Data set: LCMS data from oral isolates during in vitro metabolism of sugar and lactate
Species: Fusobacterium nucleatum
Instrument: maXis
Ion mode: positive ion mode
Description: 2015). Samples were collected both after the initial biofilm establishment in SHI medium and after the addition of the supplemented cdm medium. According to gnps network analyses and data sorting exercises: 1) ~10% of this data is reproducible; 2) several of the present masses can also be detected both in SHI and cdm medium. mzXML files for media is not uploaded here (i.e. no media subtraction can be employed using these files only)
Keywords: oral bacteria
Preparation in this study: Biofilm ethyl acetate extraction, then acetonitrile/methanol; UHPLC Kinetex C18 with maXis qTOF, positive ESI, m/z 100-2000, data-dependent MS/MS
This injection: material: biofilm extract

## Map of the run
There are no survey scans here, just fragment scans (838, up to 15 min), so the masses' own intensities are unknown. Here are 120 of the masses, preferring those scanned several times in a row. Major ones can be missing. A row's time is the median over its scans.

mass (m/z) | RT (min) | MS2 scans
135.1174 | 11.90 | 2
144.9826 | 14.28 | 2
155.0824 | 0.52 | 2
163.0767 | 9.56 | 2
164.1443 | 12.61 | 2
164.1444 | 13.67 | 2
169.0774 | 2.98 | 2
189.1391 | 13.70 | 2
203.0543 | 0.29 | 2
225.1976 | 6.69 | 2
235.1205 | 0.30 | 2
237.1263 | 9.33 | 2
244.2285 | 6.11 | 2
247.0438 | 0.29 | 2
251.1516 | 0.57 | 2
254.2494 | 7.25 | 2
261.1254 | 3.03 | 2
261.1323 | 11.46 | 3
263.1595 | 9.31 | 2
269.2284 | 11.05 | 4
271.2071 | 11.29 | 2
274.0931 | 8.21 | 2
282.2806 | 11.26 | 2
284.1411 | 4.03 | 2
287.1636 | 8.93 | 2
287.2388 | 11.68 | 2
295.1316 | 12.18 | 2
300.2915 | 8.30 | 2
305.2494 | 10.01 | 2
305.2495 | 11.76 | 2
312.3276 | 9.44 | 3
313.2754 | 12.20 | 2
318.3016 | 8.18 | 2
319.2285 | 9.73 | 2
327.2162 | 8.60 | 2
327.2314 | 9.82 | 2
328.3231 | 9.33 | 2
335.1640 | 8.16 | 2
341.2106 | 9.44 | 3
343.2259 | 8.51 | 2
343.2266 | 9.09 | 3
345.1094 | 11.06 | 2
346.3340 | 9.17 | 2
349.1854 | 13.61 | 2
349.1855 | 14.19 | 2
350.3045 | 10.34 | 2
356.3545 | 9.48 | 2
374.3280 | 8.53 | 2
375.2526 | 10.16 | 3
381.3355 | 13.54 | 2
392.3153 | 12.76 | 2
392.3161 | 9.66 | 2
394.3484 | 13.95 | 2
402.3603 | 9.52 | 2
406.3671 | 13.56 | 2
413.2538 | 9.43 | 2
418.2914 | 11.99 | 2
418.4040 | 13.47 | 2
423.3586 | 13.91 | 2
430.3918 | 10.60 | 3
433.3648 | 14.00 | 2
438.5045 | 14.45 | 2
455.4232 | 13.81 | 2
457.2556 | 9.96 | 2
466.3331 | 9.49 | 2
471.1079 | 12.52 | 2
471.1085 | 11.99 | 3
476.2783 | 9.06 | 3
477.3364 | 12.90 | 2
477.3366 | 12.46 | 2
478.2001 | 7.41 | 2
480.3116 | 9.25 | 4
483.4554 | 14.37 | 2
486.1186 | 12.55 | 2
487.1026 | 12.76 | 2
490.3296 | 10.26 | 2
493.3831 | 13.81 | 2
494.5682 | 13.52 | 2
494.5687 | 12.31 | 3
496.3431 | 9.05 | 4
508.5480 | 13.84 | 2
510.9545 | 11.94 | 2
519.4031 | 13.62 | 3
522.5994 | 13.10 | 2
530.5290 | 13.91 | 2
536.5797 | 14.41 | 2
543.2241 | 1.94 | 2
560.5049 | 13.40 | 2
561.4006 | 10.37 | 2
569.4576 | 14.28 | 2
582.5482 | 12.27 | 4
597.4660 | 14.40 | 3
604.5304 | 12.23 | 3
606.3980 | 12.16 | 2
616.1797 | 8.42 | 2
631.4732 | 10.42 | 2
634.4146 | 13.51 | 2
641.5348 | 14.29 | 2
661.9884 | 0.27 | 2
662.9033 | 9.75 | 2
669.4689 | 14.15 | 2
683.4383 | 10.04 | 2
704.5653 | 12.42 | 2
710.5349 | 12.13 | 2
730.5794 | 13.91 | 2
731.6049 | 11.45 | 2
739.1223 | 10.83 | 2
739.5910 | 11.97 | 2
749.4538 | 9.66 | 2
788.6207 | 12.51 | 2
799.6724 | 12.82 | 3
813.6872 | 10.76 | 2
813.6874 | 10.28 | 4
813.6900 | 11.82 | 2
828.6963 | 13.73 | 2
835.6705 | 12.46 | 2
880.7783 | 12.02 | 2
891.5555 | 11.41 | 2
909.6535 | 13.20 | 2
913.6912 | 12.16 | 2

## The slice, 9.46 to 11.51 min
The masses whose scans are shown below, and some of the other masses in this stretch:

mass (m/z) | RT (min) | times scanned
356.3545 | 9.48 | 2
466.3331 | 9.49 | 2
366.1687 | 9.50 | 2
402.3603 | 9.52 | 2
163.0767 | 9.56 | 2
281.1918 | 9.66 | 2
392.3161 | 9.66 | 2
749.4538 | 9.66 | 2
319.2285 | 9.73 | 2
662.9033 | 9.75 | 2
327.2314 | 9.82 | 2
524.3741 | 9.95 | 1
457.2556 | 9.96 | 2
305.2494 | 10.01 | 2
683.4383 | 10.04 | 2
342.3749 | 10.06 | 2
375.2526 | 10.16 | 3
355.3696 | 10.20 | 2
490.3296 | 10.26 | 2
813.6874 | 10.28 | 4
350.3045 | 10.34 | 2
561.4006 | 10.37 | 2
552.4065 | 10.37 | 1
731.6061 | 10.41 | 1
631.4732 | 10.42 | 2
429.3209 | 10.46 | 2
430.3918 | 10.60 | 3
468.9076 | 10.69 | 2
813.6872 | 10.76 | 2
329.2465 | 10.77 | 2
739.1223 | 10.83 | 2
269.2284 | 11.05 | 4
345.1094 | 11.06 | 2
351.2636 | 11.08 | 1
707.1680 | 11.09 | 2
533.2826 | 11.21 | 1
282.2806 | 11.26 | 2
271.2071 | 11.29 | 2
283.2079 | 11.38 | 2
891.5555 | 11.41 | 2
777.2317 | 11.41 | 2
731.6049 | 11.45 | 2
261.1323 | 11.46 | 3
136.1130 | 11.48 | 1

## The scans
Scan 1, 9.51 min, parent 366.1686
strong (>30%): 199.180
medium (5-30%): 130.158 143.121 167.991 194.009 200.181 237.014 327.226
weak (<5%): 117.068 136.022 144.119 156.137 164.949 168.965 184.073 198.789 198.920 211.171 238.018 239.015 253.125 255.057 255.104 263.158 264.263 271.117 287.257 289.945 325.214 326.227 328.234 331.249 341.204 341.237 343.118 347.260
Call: Likely formula C18H27N3OS2 ([M+H]+, ion C18H28N3OS2+). Class: Benzothiazoles.
Peaks:
  130.158 = C8H20N+
  156.137 = C9H18NO+
  194.009 = C9H8NS2+
  199.180 = C11H23N2O+
  237.014 = C10H9N2OS2+

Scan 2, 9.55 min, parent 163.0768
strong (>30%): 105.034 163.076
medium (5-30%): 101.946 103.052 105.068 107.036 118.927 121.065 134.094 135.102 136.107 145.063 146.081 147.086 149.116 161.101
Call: Likely formula C10H10O2 ([M+H]+, ion C10H11O2+).
Structure candidates for C10H10O2 [M+H]+, most likely first:
  Benzoylacetone, CC(=O)CC(=O)c1ccccc1 0.43
  Allyl benzoate, C=CCOC(=O)c1ccccc1 0.04
  none of these 0.53
Peaks:
  103.052 = C8H7+
  105.034 = C7H5O+
  105.068 = C8H9+
  121.065 = C8H9O+
  145.063 = C10H9O+
  163.076 = C10H11O2+ precursor

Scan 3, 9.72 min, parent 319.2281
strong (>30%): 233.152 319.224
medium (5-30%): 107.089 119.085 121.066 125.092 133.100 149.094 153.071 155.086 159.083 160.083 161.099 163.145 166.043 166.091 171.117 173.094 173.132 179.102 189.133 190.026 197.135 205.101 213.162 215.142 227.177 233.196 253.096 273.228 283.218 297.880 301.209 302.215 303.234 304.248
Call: Composition C20H31O3+; not identified further.
Peaks:
  119.085 = C9H11+
  121.066 = C8H9O+
  133.100 = C10H13+
  153.071 = C12H9+
  155.086 = C12H11+
  171.117 = C13H15+
  173.094 = C12H13O+
  173.132 = C13H17+
  213.162 = C16H21+
  215.142 = C15H19O+
  227.177 = C17H23+
  233.152 = C15H21O2+
  319.224 = C20H31O3+ precursor

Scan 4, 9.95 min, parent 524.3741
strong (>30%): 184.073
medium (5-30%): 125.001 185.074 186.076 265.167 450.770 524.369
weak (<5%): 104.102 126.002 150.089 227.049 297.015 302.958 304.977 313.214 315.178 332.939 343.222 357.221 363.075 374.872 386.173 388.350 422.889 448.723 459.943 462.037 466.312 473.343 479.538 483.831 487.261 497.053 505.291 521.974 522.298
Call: Composition C26H55NO7P+; not identified further. Class: Glycerophospholipids.
Peaks:
  150.089 = C9H12NO+
  343.222 = C15H36O6P+
  524.369 = C26H55NO7P+ precursor

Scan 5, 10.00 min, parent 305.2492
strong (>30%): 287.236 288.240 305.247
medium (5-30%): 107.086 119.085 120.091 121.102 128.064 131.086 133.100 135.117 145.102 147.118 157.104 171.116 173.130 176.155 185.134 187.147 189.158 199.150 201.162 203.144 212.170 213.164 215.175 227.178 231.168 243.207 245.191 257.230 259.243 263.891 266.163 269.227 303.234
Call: Composition C20H33O2+; not identified further.
Peaks:
  107.086 = C8H11+
  119.085 = C9H11+
  121.102 = C9H13+
  131.086 = C10H11+
  133.100 = C10H13+
  135.117 = C10H15+
  145.102 = C11H13+
  147.118 = C11H15+
  187.147 = C14H19+
  201.162 = C15H21+
  203.144 = C14H19O+
  227.178 = C17H23+
  245.191 = C17H25O+
  259.243 = C19H31+
  269.227 = C20H29+
  287.236 = C20H31O+
  305.247 = C20H33O2+ precursor

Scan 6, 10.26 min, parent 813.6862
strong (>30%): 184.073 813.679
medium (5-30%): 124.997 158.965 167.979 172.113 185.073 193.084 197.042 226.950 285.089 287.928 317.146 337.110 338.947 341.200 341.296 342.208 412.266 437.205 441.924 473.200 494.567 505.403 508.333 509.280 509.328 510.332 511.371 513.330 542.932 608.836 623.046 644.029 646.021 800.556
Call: sphingomyelin; SM 42:2;O2; C47H93N2O6P; [M+H]+. Sum composition; the individual chains are not resolved.
Peaks:
  124.997 = C4HN2O3+
  172.113 = C12H14N+
  184.073 = C5H15NO4P+
  494.567 = C34H72N+
  505.403 = C28H58O5P+
  813.679 = C47H94N2O6P+ precursor

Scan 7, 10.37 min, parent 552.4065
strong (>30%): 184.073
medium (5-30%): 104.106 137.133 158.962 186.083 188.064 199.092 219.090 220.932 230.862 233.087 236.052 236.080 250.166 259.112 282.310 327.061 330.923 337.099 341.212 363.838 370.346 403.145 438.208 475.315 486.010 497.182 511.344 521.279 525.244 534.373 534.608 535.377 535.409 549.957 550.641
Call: lysophosphatidylcholine; LPC 20:0; C28H58NO7P; [M+H]+. Branching and the place of the chain on the backbone are not determined.
Peaks:
  104.106 = C5H14NO+
  137.133 = C10H17+
  341.212 = C15H34O6P+
  370.346 = C26H44N+
  475.315 = C25H48O6P+
  535.377 = C28H56O7P+

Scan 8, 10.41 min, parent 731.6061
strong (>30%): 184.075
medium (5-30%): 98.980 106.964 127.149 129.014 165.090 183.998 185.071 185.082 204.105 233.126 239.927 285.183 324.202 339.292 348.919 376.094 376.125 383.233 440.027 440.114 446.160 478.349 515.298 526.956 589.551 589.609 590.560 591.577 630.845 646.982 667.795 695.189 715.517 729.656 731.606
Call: Level 3: SM 36:1;O2 | C41H83N2O6P | [M+H]+. Sum composition; the individual chains are not resolved.
Peaks:
  127.149 = C9H19+
  165.090 = C10H13O2+
  183.998 = C3H7NO6P+
  233.126 = C13H17N2O2+
  589.609 = C39H77N2O+
  590.560 = C35H77NO3P+
  731.606 = C41H84N2O6P+ precursor

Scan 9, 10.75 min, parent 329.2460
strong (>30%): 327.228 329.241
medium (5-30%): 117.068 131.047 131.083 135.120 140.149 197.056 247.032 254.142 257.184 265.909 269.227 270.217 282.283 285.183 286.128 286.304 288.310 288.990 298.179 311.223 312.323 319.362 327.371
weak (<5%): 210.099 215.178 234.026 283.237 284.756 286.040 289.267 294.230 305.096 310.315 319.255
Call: Ion formula probably C20H34NaO2+.

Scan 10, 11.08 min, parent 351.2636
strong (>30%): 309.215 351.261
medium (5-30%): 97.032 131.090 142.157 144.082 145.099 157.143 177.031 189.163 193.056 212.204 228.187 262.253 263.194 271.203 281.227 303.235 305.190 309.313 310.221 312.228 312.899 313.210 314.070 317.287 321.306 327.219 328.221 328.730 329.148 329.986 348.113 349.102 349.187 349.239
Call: Losses from the precursor: C3H6 to 309.215. Low-mass fragments fit 142.157 C9H20N+.

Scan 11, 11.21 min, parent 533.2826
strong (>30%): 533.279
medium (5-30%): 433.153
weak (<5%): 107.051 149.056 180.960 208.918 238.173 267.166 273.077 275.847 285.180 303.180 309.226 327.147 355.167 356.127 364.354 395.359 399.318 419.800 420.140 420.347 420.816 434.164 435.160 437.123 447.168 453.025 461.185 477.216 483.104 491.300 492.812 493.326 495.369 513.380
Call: Tentatively 2-Anilino-3-methyl-6-(dibutylamino)fluoran, CCCCN(CCCC)c1ccc2c(c1)Oc1cc(C)c(Nc3ccccc3)cc1C21OC(=O)c2ccccc21 or a related isomer (C35H36N2O3, [M+H]+).

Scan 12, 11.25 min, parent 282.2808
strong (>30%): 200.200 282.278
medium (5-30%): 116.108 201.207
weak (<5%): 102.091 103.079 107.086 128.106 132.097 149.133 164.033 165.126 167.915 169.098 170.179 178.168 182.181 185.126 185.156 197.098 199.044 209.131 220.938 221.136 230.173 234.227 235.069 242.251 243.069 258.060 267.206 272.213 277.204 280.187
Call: Likely formula C18H35NO ([M+H]+, ion C18H36NO+).
Peaks:
  102.091 = C5H12NO+
  107.086 = C8H11+
  116.108 = C6H14NO+
  128.106 = C7H14NO+
  149.133 = C11H17+
  200.200 = C12H26NO+
  282.278 = C18H36NO+ precursor

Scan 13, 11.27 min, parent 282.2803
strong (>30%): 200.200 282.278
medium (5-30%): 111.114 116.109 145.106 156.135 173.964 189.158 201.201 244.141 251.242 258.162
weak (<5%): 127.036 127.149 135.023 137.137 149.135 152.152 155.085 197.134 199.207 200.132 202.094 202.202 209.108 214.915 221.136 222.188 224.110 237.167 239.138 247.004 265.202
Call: Ion formula probably C18H36NO+.

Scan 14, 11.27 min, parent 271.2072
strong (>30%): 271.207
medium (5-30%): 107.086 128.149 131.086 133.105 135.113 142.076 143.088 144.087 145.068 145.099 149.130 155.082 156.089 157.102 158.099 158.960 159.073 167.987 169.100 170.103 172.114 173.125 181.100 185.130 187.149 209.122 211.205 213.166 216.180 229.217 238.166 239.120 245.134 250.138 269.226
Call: Ion formula probably C19H27O+. A better scan would help confirm this.

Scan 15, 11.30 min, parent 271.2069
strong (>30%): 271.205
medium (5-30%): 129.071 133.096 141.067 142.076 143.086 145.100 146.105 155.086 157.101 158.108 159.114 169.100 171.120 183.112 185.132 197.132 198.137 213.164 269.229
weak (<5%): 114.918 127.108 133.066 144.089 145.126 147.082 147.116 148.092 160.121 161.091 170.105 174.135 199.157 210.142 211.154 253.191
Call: Composition C19H27O+; not identified further.
Structure candidates for C19H26O [M+H]+, most likely first:
  CC12CCC3C(C=CC45CC4CCC35C)C1CCC2=O 0.14
  none of these 0.86
Peaks:
  129.071 = C10H9+
  133.066 = C9H9O+
  143.086 = C11H11+
  145.100 = C11H13+
  147.082 = C10H11O+
  147.116 = C11H15+
  155.086 = C12H11+
  157.101 = C12H13+
  169.100 = C13H13+
  185.132 = C14H17+
  197.132 = C15H17+
  213.164 = C16H21+
  271.205 = C19H27O+ precursor

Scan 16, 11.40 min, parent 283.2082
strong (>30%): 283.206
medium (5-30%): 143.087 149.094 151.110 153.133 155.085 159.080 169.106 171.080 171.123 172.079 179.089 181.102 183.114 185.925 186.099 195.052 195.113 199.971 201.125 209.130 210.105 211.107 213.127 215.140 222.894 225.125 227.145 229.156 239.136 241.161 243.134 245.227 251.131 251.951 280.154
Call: Ion formula probably C20H27O+. A better scan would help confirm this.

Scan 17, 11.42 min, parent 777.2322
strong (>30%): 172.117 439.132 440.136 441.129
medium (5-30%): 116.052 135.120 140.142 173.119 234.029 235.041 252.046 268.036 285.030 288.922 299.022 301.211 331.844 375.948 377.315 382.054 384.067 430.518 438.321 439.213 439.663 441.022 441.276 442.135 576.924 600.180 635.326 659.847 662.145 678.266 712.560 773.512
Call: Low-mass fragments fit 140.142 C9H18N+.

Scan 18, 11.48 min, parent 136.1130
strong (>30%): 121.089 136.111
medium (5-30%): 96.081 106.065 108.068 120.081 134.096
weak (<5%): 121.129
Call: Composition C9H14N+; not identified further. Class: Pyridines and derivatives.
Peaks:
  96.081 = C6H10N+
  106.065 = C7H8N+
  120.081 = C8H10N+
  136.111 = C9H14N+ precursor

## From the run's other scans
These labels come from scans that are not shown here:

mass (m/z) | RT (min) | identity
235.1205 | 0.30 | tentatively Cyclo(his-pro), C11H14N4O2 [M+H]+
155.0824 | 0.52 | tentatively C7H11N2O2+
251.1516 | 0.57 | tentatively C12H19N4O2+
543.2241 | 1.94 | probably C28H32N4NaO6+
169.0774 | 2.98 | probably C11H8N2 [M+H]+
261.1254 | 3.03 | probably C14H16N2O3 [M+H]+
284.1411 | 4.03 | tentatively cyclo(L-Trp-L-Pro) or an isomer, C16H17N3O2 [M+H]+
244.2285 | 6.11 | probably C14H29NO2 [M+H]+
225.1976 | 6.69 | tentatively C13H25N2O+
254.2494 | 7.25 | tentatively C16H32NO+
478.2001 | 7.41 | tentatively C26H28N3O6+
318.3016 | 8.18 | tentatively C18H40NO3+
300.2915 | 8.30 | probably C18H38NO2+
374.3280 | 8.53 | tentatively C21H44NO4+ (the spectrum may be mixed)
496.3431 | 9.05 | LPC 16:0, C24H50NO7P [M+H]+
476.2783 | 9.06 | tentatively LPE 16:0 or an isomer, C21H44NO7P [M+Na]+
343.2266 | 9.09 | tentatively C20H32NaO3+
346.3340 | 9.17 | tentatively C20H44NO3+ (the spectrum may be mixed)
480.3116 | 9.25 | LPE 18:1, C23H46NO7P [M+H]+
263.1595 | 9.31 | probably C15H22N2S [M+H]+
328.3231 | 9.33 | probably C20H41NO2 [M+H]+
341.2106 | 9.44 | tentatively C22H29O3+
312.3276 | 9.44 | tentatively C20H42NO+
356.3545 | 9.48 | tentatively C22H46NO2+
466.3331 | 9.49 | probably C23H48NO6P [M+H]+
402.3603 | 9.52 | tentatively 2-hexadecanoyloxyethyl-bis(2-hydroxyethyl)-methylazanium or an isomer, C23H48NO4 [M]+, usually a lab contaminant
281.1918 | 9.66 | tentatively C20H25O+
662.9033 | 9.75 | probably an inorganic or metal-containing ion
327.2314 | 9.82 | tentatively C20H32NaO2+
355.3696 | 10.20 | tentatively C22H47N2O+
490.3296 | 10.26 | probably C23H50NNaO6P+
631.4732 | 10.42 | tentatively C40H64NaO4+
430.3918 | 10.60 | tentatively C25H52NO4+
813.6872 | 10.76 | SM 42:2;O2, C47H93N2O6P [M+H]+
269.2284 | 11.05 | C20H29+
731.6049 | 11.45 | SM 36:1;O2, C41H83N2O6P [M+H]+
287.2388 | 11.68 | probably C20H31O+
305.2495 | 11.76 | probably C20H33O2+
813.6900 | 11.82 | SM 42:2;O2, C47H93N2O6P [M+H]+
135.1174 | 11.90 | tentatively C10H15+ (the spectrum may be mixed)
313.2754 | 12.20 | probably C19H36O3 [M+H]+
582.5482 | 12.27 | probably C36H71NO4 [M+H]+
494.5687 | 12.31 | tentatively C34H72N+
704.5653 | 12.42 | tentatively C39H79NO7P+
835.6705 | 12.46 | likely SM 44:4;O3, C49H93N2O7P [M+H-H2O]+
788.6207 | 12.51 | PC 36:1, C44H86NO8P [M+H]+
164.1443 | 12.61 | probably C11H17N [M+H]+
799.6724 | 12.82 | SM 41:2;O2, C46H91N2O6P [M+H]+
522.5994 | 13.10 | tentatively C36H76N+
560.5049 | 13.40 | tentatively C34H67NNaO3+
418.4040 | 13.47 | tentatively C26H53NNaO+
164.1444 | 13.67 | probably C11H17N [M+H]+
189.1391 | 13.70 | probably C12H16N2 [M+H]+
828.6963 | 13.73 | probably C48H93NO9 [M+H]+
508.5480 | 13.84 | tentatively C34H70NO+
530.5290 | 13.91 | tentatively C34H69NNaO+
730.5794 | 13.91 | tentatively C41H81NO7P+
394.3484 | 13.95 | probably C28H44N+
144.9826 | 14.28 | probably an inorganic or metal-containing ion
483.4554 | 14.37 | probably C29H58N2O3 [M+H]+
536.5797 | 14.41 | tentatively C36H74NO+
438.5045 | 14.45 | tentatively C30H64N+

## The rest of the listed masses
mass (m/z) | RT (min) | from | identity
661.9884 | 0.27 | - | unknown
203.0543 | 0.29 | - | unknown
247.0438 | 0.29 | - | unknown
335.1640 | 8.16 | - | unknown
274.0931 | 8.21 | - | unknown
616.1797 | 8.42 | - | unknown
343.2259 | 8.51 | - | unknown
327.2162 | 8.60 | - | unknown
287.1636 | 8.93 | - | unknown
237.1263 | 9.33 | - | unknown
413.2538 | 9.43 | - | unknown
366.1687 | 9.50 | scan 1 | probably C18H27N3OS2 [M+H]+
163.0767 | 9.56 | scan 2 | probably C10H10O2 [M+H]+
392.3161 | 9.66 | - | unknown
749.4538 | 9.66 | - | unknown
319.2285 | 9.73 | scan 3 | C20H31O3+
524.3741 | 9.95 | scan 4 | C26H55NO7P+
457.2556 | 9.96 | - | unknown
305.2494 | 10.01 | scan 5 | C20H33O2+
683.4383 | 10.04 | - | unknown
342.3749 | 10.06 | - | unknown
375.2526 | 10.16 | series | likely an ethoxylated polymer, in a series with steps of C2H4O
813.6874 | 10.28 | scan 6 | SM 42:2;O2, C47H93N2O6P [M+H]+
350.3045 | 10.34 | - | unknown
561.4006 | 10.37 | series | likely an ethoxylated polymer, in a series with steps of C2H4O
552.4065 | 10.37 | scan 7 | LPC 20:0, C28H58NO7P [M+H]+
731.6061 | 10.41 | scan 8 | SM 36:1;O2, C41H83N2O6P [M+H]+
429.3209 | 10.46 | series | likely an ethoxylated polymer, in a series with steps of C2H4O
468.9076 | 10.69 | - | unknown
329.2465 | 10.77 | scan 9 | tentatively C20H34NaO2+
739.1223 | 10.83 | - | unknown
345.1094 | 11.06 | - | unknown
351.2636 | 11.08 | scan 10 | unknown
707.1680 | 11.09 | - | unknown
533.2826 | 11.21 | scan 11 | tentatively 2-Anilino-3-methyl-6-(dibutylamino)fluoran or an isomer, C35H36N2O3 [M+H]+, usually a lab contaminant
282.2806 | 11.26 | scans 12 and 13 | probably C18H35NO [M+H]+
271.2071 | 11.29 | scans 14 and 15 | tentatively C19H27O+
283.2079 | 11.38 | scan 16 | tentatively C20H27O+
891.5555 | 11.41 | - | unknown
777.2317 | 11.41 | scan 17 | unknown
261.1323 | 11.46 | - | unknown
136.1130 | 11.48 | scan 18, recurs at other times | C9H14N+ (perhaps background, or a peak's tail)
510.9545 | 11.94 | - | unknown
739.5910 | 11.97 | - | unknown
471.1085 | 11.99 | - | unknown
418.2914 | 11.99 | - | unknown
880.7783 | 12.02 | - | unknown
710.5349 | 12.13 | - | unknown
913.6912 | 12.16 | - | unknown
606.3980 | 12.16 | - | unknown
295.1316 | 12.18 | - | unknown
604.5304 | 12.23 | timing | probably [M+Na]+ of the molecule that gives 582.5482 (C36H71NO4)
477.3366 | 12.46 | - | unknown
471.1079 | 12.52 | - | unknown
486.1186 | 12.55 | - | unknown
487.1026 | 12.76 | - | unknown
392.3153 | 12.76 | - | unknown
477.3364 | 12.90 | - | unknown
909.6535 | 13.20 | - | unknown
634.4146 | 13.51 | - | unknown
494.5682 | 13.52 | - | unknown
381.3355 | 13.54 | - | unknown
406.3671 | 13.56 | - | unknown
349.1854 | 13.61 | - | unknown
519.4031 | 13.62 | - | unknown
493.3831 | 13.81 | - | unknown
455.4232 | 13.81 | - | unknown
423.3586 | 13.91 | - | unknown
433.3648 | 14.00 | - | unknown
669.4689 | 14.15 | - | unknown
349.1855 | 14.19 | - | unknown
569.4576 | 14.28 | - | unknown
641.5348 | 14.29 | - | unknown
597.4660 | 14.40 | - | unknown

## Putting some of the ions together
- At 12.27 min, 2 masses probably come from one molecule, C36H71NO4: 582.5482 [M+H]+ and 604.5304 [M+Na]+.